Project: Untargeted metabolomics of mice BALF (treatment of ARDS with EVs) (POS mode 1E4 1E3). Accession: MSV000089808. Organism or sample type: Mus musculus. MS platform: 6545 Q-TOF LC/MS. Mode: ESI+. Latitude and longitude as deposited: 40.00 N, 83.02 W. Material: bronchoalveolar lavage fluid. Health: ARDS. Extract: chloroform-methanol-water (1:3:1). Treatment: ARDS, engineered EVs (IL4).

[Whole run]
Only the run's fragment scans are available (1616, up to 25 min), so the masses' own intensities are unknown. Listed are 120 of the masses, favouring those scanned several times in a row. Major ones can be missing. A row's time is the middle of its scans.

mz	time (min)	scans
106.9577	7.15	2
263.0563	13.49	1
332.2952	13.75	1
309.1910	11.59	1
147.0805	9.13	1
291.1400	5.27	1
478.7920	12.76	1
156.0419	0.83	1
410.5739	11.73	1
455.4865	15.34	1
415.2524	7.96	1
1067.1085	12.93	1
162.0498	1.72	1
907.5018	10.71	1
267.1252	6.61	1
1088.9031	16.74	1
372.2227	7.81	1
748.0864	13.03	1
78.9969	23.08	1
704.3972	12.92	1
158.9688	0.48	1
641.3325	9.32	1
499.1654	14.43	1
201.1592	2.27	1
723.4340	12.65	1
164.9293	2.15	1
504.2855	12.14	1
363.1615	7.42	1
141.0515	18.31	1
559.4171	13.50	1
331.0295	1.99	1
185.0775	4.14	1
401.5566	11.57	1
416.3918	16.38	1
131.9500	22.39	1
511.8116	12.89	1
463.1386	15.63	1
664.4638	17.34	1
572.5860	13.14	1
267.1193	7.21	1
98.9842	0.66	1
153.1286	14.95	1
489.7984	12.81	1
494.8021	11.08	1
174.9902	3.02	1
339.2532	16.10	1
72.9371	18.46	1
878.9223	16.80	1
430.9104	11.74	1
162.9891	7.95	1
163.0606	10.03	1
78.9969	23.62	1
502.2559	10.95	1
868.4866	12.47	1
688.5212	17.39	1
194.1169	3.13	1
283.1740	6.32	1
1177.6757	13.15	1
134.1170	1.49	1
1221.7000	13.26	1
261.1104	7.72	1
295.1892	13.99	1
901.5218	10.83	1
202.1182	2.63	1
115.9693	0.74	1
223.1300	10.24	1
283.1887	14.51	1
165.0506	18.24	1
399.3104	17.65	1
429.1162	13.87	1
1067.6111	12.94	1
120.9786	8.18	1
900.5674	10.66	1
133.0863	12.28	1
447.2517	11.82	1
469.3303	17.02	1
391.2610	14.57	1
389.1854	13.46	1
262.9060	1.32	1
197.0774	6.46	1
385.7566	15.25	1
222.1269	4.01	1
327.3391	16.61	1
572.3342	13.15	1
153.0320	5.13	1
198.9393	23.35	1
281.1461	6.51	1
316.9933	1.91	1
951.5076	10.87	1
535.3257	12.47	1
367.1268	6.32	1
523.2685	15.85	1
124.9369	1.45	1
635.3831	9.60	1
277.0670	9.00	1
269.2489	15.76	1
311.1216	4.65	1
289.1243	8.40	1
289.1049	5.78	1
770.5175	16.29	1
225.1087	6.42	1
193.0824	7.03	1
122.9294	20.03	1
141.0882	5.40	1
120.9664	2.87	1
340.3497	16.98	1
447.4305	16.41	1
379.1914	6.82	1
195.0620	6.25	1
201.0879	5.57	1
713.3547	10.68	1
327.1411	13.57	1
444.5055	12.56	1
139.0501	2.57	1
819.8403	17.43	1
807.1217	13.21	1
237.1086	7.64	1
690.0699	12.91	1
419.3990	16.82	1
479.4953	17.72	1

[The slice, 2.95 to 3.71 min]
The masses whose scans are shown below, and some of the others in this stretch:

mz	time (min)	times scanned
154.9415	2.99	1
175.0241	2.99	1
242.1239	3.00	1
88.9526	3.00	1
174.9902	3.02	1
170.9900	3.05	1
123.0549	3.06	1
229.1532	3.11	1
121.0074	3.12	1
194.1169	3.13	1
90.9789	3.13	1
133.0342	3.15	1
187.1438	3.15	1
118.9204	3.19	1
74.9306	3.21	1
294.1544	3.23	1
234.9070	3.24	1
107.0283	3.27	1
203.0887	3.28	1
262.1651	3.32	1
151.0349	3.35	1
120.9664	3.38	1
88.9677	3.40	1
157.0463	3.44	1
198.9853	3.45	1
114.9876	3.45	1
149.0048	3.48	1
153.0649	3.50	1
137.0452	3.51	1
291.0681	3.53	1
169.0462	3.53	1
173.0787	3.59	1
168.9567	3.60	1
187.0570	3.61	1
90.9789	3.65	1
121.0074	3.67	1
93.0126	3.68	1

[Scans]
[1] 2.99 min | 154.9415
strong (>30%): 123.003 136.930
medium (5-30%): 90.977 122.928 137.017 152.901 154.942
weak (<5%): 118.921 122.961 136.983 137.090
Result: Reads as inorganic or metal-containing ion.

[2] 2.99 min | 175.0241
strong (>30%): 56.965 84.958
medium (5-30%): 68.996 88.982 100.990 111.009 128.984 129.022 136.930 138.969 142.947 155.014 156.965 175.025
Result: Best ion formula, uncertain: C6H7O6+. This scan alone may not settle the call. Much of the strong signal is not assigned to this ion.

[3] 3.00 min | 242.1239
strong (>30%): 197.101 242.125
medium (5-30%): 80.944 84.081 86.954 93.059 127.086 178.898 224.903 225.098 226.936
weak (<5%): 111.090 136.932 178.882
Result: Best ion formula, uncertain: C9H16N5O3+.
Peak assignments: 84.081: C5H10N+ (C4H6N4O3 lost) | 111.090: C6H11N2+ (C3H5N3O3 lost) | 127.086: C6H11N2O+ (C3H5N3O2 lost) | 197.101: C8H13N4O2+ (CH3NO lost) | 225.098: C9H13N4O3+ (NH3 lost) | 242.125: precursor

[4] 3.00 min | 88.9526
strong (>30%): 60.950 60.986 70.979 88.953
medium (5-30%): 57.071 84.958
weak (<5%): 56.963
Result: Reads as inorganic or metal-containing ion.

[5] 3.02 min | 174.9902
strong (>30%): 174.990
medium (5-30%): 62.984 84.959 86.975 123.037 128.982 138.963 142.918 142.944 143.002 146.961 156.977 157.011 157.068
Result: Reads as inorganic or metal-containing ion. This scan alone may not settle the call.

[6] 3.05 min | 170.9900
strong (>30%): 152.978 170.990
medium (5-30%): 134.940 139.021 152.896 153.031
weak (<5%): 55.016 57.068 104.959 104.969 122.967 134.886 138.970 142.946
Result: [M+Na]+ of C4H4O6; best candidate, uncertain: dihydroxyfumaric acid, O=C(O)C(O)=C(O)C(=O)O.
Peak assignments: 55.016: CH4NaO+ (C3O5 lost) | 152.978: C4H2NaO5+ (H2O lost) | 170.990: precursor
Ranked candidates for C4H4O6 [M+Na]+: dihydroxyfumaric acid, O=C(O)C(O)=C(O)C(=O)O: 0.60 | none of these: 0.40

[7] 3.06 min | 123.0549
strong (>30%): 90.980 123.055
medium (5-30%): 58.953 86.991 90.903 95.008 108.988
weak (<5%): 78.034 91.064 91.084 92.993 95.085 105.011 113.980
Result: Ion C6H7N2O+, likely [M+H]+ of C6H6N2O; structure open.

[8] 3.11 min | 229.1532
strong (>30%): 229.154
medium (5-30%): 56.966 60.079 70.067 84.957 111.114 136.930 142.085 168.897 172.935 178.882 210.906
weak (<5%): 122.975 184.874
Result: Best ion formula, uncertain: C11H21N2O3+. This spectrum alone may not be enough to confirm it.

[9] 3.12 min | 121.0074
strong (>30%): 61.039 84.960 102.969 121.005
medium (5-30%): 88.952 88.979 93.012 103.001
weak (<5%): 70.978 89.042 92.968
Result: Reads as inorganic or metal-containing ion.

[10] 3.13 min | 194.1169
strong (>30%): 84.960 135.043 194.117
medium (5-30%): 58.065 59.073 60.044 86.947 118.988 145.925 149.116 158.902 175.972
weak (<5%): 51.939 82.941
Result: The ion is C11H16NO2+.
Peak assignments: 58.065: C3H8N+ (C8H8O2 lost) | 60.044: C2H6NO+ (C9H10O lost) | 135.043: C8H7O2+ (C3H9N lost) | 194.117: precursor
Ranked candidates for C11H16NO2 [M]+: (4-carboxyphenyl)methyl-trimethylazanium, C[N+](C)(C)Cc1ccc(C(=O)O)cc1: 0.52 | (3-carboxyphenyl)methyl-trimethylazanium, C[N+](C)(C)Cc1cccc(C(=O)O)c1: 0.05 | none of these: 0.43

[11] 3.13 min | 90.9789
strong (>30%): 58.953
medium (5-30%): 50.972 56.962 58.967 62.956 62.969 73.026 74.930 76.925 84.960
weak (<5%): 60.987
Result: Reads as salt cluster ion.

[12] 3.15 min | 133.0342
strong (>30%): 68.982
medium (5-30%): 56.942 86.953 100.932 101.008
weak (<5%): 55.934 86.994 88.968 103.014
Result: Likely magnesium adduct ion: MgC3H9O4+.

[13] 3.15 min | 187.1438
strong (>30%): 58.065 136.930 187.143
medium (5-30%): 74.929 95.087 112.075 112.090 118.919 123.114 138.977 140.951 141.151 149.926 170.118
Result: Ion C9H19N2O2+, likely [M+H]+ of C9H18N2O2; structure open. This scan alone may not settle the call.
Peak assignments: 58.065: C3H8N+ (C6H11NO2 lost) | 112.075: C6H10NO+ (C3H9NO lost) | 170.118: C9H16NO2+ (NH3 lost) | 187.143: precursor

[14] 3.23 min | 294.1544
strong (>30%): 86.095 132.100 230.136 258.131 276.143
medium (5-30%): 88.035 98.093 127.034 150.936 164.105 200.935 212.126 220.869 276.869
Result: Ion C12H24NO7+, likely [M+H]+ of C12H23NO7; structure open.

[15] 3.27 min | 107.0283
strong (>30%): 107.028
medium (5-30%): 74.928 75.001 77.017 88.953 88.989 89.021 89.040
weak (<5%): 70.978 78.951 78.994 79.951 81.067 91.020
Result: Mass differences fit CH2O to 77.017, CH4O to 75.001. No confident formula. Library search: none.

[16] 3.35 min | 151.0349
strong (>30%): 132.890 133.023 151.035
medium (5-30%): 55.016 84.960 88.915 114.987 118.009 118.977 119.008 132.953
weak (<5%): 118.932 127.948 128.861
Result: Mass differences fit CH4O to 119.008. No confident formula. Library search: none.

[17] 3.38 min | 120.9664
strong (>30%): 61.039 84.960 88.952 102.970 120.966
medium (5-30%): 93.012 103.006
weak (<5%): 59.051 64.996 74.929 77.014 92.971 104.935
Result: Reads as inorganic or metal-containing ion.

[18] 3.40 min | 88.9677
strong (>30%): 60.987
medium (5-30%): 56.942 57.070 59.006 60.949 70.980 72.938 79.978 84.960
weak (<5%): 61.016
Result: Reads as inorganic or metal-containing ion.

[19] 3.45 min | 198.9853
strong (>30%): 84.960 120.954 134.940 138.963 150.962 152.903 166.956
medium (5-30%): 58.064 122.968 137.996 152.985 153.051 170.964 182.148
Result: Reads as inorganic or metal-containing ion. This scan alone may not settle the call.

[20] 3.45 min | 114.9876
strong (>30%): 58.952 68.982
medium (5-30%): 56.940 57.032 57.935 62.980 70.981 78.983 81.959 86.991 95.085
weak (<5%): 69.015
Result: Reads as inorganic or metal-containing ion.

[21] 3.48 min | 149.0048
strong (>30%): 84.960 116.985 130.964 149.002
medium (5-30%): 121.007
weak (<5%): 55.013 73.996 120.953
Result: Reads as inorganic or metal-containing ion.

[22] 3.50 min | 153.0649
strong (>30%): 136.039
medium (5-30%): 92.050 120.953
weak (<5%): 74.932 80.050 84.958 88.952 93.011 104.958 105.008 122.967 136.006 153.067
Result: Ion C7H9N2O2+, likely [M+H]+ of C7H8N2O2; structure open. This scan alone may not settle the call.
Peak assignments: 92.050: C6H6N+ (CH3NO2 lost) | 136.039: C7H6NO2+ (NH3 lost) | 153.067: precursor
Ranked candidates for C7H8N2O2 [M+H]+: N1-Methyl-4-pyridone-3-carboxamide, Cn1ccc(=O)c(C(N)=O)c1: 0.33 | none of these: 0.67

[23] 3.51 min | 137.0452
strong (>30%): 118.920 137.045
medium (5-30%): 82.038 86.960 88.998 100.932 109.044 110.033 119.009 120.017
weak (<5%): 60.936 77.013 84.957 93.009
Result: Best ion formula, uncertain: C5H5N4O+. This spectrum alone may not be enough to confirm it.

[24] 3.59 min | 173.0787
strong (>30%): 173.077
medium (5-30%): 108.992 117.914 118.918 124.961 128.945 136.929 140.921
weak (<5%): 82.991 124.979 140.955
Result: Reads as inorganic or metal-containing ion. This scan alone may not settle the call.

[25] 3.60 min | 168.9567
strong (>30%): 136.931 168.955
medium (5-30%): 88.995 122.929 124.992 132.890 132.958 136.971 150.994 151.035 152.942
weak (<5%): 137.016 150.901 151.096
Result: Reads as inorganic or metal-containing ion. This scan alone may not settle the call.

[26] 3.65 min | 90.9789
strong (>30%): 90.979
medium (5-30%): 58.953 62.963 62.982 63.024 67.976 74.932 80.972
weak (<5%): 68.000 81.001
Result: Reads as salt cluster ion.

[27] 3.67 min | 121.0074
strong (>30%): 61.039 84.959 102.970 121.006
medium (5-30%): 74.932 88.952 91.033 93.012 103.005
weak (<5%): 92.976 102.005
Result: Reads as inorganic or metal-containing ion.

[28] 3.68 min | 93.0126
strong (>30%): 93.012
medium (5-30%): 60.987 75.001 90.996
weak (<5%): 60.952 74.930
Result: Mass differences fit H2O to 75.001, CH4O to 60.987. No confident formula. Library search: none.

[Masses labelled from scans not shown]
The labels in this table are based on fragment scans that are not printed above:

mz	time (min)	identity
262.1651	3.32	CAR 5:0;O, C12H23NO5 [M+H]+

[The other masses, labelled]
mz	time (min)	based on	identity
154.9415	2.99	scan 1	probably an inorganic or metal-containing ion
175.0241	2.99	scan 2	tentatively C6H7O6+ (the spectrum may be mixed)
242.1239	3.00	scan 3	tentatively C9H16N5O3+
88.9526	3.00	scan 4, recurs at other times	probably an inorganic or metal-containing ion (perhaps background, or a peak's tail)
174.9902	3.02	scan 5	probably an inorganic or metal-containing ion
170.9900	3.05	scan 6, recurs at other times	tentatively dihydroxyfumaric acid, C4H4O6 [M+Na]+ (perhaps background, or a peak's tail)
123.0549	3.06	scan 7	probably C6H6N2O [M+H]+
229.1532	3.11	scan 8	tentatively C11H21N2O3+
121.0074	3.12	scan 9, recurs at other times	probably an inorganic or metal-containing ion (perhaps background, or a peak's tail)
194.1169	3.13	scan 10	C11H16NO2+
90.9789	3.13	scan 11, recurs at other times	probably a salt cluster ion (perhaps background, or a peak's tail)
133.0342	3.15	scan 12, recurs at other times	probably a magnesium adduct ion (perhaps background, or a peak's tail)
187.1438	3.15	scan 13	probably C9H18N2O2 [M+H]+
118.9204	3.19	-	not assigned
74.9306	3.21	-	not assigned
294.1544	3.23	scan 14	probably C12H23NO7 [M+H]+
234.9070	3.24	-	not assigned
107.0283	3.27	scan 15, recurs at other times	not assigned (perhaps background, or a peak's tail)
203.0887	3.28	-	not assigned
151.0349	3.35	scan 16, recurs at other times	not assigned (perhaps background, or a peak's tail)
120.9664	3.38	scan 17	probably an inorganic or metal-containing ion
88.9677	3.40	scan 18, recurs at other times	probably an inorganic or metal-containing ion (perhaps background, or a peak's tail)
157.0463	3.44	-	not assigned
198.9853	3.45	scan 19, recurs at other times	probably an inorganic or metal-containing ion (perhaps background, or a peak's tail)
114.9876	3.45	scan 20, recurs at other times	probably an inorganic or metal-containing ion (perhaps background, or a peak's tail)
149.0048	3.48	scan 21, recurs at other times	probably an inorganic or metal-containing ion (perhaps background, or a peak's tail)
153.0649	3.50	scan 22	probably C7H8N2O2 [M+H]+
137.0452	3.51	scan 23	tentatively C5H5N4O+
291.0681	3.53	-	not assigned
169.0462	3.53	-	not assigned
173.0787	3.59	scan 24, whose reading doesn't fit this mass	not assigned
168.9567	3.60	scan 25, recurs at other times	probably an inorganic or metal-containing ion (perhaps background, or a peak's tail)
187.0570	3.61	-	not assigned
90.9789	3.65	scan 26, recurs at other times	probably a salt cluster ion (perhaps background, or a peak's tail)
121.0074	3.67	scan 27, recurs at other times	probably an inorganic or metal-containing ion (perhaps background, or a peak's tail)
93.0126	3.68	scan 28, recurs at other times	not assigned (perhaps background, or a peak's tail)